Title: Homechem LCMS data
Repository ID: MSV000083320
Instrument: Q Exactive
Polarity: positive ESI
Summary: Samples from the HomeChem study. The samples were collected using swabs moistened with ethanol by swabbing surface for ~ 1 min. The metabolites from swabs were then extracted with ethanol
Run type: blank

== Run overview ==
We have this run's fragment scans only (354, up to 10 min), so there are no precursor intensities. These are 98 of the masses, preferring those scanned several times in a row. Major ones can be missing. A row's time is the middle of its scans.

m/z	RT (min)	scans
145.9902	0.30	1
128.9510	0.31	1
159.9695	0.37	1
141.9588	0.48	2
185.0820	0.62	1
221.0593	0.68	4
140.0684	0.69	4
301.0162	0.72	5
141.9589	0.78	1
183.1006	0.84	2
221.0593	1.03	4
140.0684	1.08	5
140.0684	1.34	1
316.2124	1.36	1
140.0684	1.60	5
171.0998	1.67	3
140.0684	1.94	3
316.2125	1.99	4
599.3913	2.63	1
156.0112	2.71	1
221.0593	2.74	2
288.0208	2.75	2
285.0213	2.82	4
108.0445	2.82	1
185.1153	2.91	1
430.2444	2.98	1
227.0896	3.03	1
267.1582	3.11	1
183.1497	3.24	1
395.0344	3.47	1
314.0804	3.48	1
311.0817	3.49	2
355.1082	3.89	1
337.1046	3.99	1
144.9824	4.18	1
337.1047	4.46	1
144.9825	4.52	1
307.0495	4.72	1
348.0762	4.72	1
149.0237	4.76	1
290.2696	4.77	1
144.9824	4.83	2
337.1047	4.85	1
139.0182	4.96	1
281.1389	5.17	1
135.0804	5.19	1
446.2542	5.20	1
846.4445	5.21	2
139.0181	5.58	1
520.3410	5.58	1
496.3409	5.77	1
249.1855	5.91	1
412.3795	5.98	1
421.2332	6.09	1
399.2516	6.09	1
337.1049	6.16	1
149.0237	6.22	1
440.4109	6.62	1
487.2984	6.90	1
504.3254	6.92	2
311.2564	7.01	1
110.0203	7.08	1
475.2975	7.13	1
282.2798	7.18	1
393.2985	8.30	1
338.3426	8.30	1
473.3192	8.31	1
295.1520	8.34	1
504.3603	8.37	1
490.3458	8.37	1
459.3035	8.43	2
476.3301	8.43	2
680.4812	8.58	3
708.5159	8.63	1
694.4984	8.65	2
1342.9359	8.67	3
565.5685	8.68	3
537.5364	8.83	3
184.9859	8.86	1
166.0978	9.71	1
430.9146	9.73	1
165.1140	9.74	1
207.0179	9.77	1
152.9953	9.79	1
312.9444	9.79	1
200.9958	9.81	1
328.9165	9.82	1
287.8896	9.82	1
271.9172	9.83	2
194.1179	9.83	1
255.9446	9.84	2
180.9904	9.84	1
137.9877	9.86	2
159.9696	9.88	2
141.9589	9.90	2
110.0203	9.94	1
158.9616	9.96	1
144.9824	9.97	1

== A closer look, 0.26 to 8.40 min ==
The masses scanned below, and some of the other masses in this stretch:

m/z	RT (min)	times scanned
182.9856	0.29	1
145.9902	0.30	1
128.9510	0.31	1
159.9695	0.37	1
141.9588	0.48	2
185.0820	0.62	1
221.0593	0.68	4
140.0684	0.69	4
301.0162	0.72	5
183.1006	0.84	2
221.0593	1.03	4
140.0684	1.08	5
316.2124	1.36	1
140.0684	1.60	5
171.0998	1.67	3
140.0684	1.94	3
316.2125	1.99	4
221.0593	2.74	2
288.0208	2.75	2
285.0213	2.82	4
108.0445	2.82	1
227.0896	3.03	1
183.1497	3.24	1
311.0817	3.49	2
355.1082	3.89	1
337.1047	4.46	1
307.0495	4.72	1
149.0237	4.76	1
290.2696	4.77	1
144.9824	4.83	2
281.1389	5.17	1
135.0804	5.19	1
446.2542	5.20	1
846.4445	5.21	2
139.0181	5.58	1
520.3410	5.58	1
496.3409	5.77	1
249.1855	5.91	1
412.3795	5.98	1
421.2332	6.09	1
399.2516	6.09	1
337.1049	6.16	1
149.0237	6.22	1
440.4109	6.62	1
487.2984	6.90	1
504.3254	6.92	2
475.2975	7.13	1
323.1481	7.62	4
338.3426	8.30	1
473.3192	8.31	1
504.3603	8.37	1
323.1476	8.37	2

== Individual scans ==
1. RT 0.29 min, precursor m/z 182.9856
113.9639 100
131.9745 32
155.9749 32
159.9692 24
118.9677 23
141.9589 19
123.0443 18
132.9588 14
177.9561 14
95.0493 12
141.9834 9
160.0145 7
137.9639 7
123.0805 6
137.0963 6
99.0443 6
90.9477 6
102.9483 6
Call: Likely inorganic or metal-containing ion.

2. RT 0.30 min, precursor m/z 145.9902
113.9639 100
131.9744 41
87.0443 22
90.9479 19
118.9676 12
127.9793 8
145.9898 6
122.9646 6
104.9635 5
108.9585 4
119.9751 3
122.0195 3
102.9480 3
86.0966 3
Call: Likely inorganic or metal-containing ion.

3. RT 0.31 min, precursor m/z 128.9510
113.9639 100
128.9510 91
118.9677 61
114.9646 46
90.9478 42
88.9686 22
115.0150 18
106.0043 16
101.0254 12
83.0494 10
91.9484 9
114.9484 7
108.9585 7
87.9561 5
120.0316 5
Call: Likely inorganic or metal-containing ion.

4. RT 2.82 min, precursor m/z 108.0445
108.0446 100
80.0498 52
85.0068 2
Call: C6H6NO+; most likely C6H5NO as [M+H]+. No structure assigned.
Fragment ions: 80.0498 C5H6N+ (loss of CO) | 108.0446 C6H6NO+ (precursor)
Chance of each structure for C6H5NO [M+H]+: Pyridine-3-carbaldehyde, O=Cc1cccnc1: 0.15 | Pyridine-2-carbaldehyde, O=Cc1ccccn1: 0.04 | none of these: 0.81

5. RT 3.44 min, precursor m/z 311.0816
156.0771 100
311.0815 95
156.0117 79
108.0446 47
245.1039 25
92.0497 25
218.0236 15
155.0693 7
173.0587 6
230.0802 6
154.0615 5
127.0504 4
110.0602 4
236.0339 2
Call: [M+H]+, C12H14N4O4S, COc1cc(NS(=O)(=O)c2ccc(N)cc2)nc(OC)n1, Sulfadimethoxine [level 2] Could also be Sulfadoxine (COc1ncnc(NS(=O)(=O)c2ccc(N)cc2)c1OC).
Fragment ions: 92.0497 C6H6N+ | 108.0446 C6H6NO+ | 110.0602 C6H8NO+ | 127.0504 C5H7N2O2+ | 154.0615 C6H8N3O2+ | 156.0117 C6H6NO2S+ | 156.0771 C6H10N3O2+ | 218.0236 C6H8N3O4S+ (loss of C6H7N) | 245.1039 C12H13N4O2+ (loss of H2O2S) | 311.0815 C12H15N4O4S+ (precursor)

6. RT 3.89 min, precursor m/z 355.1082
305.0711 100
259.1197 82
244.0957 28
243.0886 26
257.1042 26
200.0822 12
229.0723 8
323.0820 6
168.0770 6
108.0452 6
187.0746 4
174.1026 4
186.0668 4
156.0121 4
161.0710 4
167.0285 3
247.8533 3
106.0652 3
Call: C14H19N4O5S+; most likely C14H18N4O5S as [M+H]+. No structure assigned.
Fragment ions: 108.0452 C6H6NO+ | 168.0770 C7H10N3O2+ | 174.1026 C10H12N3+ | 186.0668 C10H8N3O+ | 187.0746 C12H11O2+ | 200.0822 C11H10N3O+ | 229.0723 C11H9N4O2+ | 243.0886 C12H11N4O2+ | 244.0957 C12H12N4O2+• | 257.1042 C13H13N4O2+ | 259.1197 C13H15N4O2+ (loss of CH4O3S) | 305.0711 C13H13N4O3S+ | 323.0820 C13H15N4O4S+ (loss of CH4O)

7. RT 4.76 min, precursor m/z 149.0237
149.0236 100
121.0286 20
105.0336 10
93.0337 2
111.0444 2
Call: Composition C8H5O3+; not identified further.
Fragment ions: 93.0337 C6H5O+ (loss of C2O2) | 105.0336 C7H5O+ (loss of CO2) | 121.0286 C7H5O2+ (loss of CO) | 149.0236 C8H5O3+ (precursor)

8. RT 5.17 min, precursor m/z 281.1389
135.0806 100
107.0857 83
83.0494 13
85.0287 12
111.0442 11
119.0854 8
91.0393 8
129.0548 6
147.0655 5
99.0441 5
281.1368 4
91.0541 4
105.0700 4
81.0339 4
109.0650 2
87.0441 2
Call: Composition C15H21O5+; not identified further.
Fragment ions: 83.0494 C5H7O+ | 85.0287 C4H5O2+ | 91.0393 C3H7O3+ | 91.0541 C7H7+ | 99.0441 C5H7O2+ | 107.0857 C8H11+ | 111.0442 C6H7O2+ | 119.0854 C9H11+ | 129.0548 C6H9O3+ | 135.0806 C9H11O+ | 147.0655 C6H11O4+ | 281.1368 C15H21O5+ (precursor)
Chance of each structure for C15H22O6 [M+H-H2O]+: Cc1ccc(C2OC(CO)C(O)C(C(O)CO)O2)cc1C: 0.09 | Cc1ccc(C2OCC(O)C(C(O)C(O)CO)O2)c(C)c1: 0.05 | none of these: 0.86

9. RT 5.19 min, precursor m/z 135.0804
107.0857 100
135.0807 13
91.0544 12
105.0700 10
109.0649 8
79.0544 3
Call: Composition C9H11O+; not identified further.
Fragment ions: 91.0544 C7H7+ (loss of C2H4O) | 105.0700 C8H9+ (loss of CH2O) | 107.0857 C8H11+ (loss of CO) | 109.0649 C7H9O+ (loss of C2H2) | 135.0807 C9H11O+ (precursor)

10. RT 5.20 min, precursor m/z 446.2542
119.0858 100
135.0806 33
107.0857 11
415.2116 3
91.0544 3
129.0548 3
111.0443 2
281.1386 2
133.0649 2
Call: C25H36NO6+; most likely C25H32O6 as [M+NH4]+. No structure assigned.
Fragment ions: 107.0857 C8H11+ | 119.0858 C9H11+ | 135.0806 C9H11O+
Chance of each structure for C25H32O6 [M+NH4]+: Cc1ccc(C2OC(C(O)CO)C3OC(c4ccc(C)c(C)c4)OC(C)C3O2)cc1C: 0.13 | Cc1ccc(C2OC3COC(c4ccc(C(C)C)cc4)OC3C(C(O)CO)O2)cc1C: 0.09 | Cc1ccc(C2OCC3OC(c4ccc(C(C)C)cc4)OC(C(O)CO)C3O2)cc1C: 0.05 | none of these: 0.73

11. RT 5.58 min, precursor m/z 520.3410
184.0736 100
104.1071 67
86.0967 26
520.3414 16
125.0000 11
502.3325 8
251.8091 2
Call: lysophosphatidylcholine; LPC 18:2; C26H50NO7P; [M+H]+. The chain is known only by its carbons and double bonds.
Fragment ions: 86.0967 C5H12N+ | 104.1071 C5H14NO+ | 125.0000 C2H6O4P+ | 184.0736 C5H15NO4P+ | 520.3414 C26H51NO7P+ (precursor)

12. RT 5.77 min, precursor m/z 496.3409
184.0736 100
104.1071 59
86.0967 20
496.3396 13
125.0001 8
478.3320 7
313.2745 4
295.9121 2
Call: Fragments are those of a lysophosphatidylcholine. Mass fits LPC 16:0, C24H50NO7P, as [M+H]+.
Fragment ions: 86.0967 C5H12N+ | 104.1071 C5H14NO+ | 125.0001 C2H6O4P+ | 184.0736 C5H15NO4P+ | 313.2745 C19H37O3+ | 478.3320 C24H49NO6P+ (loss of H2O) | 496.3396 C24H51NO7P+ (precursor)

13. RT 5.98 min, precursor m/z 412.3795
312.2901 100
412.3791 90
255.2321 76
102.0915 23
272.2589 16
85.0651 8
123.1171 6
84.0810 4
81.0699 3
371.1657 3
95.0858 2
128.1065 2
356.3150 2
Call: C25H50NO3+; most likely C25H49NO3 as [M+H]+. No structure assigned.
Fragment ions: 84.0810 C5H10N+ | 85.0651 C5H9O+ | 102.0915 C5H12NO+ | 123.1171 C9H15+ | 255.2321 C16H31O2+ | 272.2589 C16H34NO2+ | 312.2901 C19H38NO2+ | 412.3791 C25H50NO3+ (precursor)
Chance of each structure for C25H49NO3 [M+H]+: CCCCCCCCCCCCCC(=O)OCCN1C(C)(C)CC(O)CC1(C)C (in silico): 0.18 | none of these: 0.82

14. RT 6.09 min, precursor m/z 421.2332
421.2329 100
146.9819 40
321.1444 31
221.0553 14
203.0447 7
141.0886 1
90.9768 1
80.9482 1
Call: C18H39NaO7P+; most likely C18H39O7P as [M+Na]+. No structure assigned.
Fragment ions: 146.9819 C2H5NaO4P+ | 203.0447 C6H13NaO4P+ | 221.0553 C6H15NaO5P+ | 321.1444 C12H27NaO6P+ | 421.2329 C18H39NaO7P+ (precursor)
Chance of each structure for C18H39O7P [M+Na]+: Tri(butoxyethyl)phosphate, CCCCOCCOP(=O)(OCCOCCCC)OCCOCCCC: 0.17 | none of these: 0.83

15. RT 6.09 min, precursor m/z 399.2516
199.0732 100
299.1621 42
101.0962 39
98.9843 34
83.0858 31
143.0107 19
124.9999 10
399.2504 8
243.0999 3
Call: Comes out with scan 14, and together they fit one molecule, C18H39O7P, as [M+Na]+ there and [M+H]+ here. Neutral formula C18H39O7P ([M+H]+); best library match Tri(butoxyethyl)phosphate, SMILES C(COP(=O)(OCCOCCCC)OCCOCCCC)OCCCC.
Fragment ions: 83.0858 C6H11+ | 98.9843 H4O4P+ | 101.0962 C6H13O+ | 124.9999 C2H6O4P+ | 143.0107 C2H8O5P+ | 199.0732 C6H16O5P+ | 243.0999 C8H20O6P+ | 299.1621 C12H28O6P+ | 399.2504 C18H40O7P+ (precursor)

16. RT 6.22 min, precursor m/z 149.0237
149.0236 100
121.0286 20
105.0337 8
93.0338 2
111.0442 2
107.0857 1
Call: Composition C8H5O3+; not identified further.
Fragment ions: 93.0338 C6H5O+ (loss of C2O2) | 105.0337 C7H5O+ (loss of CO2) | 121.0286 C7H5O2+ (loss of CO) | 149.0236 C8H5O3+ (precursor)

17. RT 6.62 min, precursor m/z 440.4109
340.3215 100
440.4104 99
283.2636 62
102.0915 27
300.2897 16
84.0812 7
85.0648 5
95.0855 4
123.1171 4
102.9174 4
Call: C27H54NO3+; most likely C27H53NO3 as [M+H]+. No structure assigned. Likely class: Fatty Acyls.
Fragment ions: 84.0812 C5H10N+ | 85.0648 C5H9O+ | 95.0855 C7H11+ | 102.0915 C5H12NO+ | 123.1171 C9H15+ | 283.2636 C18H35O2+ | 300.2897 C18H38NO2+ | 340.3215 C21H42NO2+ | 440.4104 C27H54NO3+ (precursor)
Chance of each structure for C27H53NO3 [M+H]+: CCCCCCCCCCCCCCCC(=O)OCCN1C(C)(C)CC(O)CC1(C)C (in silico): 0.20 | none of these: 0.80

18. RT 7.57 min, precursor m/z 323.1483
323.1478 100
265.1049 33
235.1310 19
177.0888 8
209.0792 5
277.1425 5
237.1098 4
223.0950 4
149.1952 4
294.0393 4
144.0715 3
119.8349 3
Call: C15H24NaO6+; most likely C15H24O6 as [M+Na]+. No structure assigned.
Fragment ions: 177.0888 C9H14NaO2+ | 209.0792 C9H14NaO4+ | 235.1310 C12H20NaO3+ (loss of C3H4O3) | 237.1098 C11H18NaO4+ (loss of C4H6O2) | 265.1049 C12H18NaO5+ (loss of C3H6O) | 277.1425 C14H22NaO4+ (loss of CH2O2) | 323.1478 C15H24NaO6+ (precursor)

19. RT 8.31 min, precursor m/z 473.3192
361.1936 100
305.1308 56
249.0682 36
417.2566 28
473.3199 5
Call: C29H46O3P+; most likely C29H45O3P as [M+H]+. No structure assigned.
Fragment ions: 249.0682 C13H14O3P+ | 305.1308 C17H22O3P+ | 361.1936 C21H30O3P+ | 417.2566 C25H38O3P+ (loss of C4H8) | 473.3199 C29H46O3P+ (precursor)
Chance of each structure for C29H45O3P [M+H]+: CC(C)(C)c1ccc(OP(C)(=O)Oc2ccc(C(C)(C)C)cc2C(C)(C)C)c(C(C)(C)C)c1: 0.25 | bis(2,4-ditert-butylphenyl) methyl phosphite, COP(Oc1ccc(C(C)(C)C)cc1C(C)(C)C)Oc1ccc(C(C)(C)C)cc1C(C)(C)C: 0.14 | Cc1cc(C(C)(C)C)c(OP(O)Oc2ccc(C(C)(C)C)cc2C(C)(C)C)c(C(C)(C)C)c1: 0.11 | none of these: 0.50

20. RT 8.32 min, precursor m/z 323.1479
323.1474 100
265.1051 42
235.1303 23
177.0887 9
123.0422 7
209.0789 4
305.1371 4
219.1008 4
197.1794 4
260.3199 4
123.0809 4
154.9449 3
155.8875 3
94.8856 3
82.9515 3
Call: C15H24NaO6+; most likely C15H24O6 as [M+Na]+. No structure assigned.
Fragment ions: 123.0422 C5H8NaO2+ | 123.0809 C8H11O+ | 177.0887 C9H14NaO2+ | 209.0789 C9H14NaO4+ | 219.1008 C13H15O3+ | 235.1303 C12H20NaO3+ (loss of C3H4O3) | 265.1051 C12H18NaO5+ (loss of C3H6O) | 305.1371 C15H22NaO5+ (loss of H2O) | 323.1474 C15H24NaO6+ (precursor)

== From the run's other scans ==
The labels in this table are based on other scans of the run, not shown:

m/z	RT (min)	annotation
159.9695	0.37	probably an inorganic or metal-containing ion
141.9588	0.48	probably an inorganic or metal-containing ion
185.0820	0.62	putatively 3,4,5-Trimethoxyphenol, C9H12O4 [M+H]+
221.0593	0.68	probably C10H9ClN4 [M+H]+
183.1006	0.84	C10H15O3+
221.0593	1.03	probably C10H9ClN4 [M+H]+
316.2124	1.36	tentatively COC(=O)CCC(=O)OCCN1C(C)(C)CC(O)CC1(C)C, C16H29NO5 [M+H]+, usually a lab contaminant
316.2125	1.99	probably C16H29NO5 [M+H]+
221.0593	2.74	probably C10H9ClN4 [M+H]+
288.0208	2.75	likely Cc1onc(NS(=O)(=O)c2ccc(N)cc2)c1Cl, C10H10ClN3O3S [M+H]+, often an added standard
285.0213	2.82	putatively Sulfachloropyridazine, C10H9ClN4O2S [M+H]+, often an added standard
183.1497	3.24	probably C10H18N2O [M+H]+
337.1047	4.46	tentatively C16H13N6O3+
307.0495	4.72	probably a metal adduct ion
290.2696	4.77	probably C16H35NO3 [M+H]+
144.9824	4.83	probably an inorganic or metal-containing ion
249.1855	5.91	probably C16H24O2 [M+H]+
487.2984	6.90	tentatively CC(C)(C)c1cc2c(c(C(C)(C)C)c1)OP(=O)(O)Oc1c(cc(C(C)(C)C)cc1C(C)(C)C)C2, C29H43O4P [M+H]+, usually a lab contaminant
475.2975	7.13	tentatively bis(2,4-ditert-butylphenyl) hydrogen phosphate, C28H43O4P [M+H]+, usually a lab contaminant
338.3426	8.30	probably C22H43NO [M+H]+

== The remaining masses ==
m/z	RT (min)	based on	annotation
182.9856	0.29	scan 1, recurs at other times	probably an inorganic or metal-containing ion (perhaps background, or a peak's tail)
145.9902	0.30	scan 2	probably an inorganic or metal-containing ion
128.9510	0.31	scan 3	probably an inorganic or metal-containing ion
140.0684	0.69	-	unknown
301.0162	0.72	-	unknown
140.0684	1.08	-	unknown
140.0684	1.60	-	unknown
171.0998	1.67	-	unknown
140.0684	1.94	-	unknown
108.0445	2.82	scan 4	probably C6H5NO [M+H]+
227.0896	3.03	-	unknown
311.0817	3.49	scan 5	putatively Sulfadimethoxine or an isomer, C12H14N4O4S [M+H]+, often an added standard
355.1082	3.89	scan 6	probably C14H18N4O5S [M+H]+
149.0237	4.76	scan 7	C8H5O3+
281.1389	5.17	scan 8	C15H21O5+
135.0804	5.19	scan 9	C9H11O+
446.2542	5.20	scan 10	probably C25H32O6 [M+NH4]+
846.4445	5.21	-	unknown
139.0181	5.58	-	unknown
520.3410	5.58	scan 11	LPC 18:2, C26H50NO7P [M+H]+
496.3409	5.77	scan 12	LPC 16:0, C24H50NO7P [M+H]+
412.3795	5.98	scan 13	probably C25H49NO3 [M+H]+
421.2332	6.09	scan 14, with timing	probably [M+Na]+ of the molecule that gives 399.2516 (putatively Tri(butoxyethyl)phosphate), usually a lab contaminant
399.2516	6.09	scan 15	putatively Tri(butoxyethyl)phosphate, C18H39O7P [M+H]+, usually a lab contaminant
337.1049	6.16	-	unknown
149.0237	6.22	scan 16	C8H5O3+
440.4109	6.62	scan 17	probably C27H53NO3 [M+H]+
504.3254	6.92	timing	probably [M+NH4]+ of the molecule that gives 487.2984 (C29H43O4P), usually a lab contaminant
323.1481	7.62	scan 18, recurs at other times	probably C15H24O6 [M+Na]+ (perhaps background, or a peak's tail)
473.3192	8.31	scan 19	probably C29H45O3P [M+H]+
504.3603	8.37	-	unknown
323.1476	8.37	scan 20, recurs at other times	probably C15H24O6 [M+Na]+ (perhaps background, or a peak's tail)

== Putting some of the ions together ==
- At 6.09 min, 2 masses probably come from one molecule, putatively Tri(butoxyethyl)phosphate (C18H39O7P), usually a lab contaminant: 399.2516 [M+H]+ and 421.2332 [M+Na]+.
- At 6.90 min, 2 masses probably come from one molecule, tentatively CC(C)(C)c1cc2c(c(C(C)(C)C)c1)OP(=O)(O)Oc1c(cc(C(C)(C)C)cc1C(C)(C)C)C2 (C29H43O4P), usually a lab contaminant: 487.2984 [M+H]+ and 504.3254 [M+NH4]+.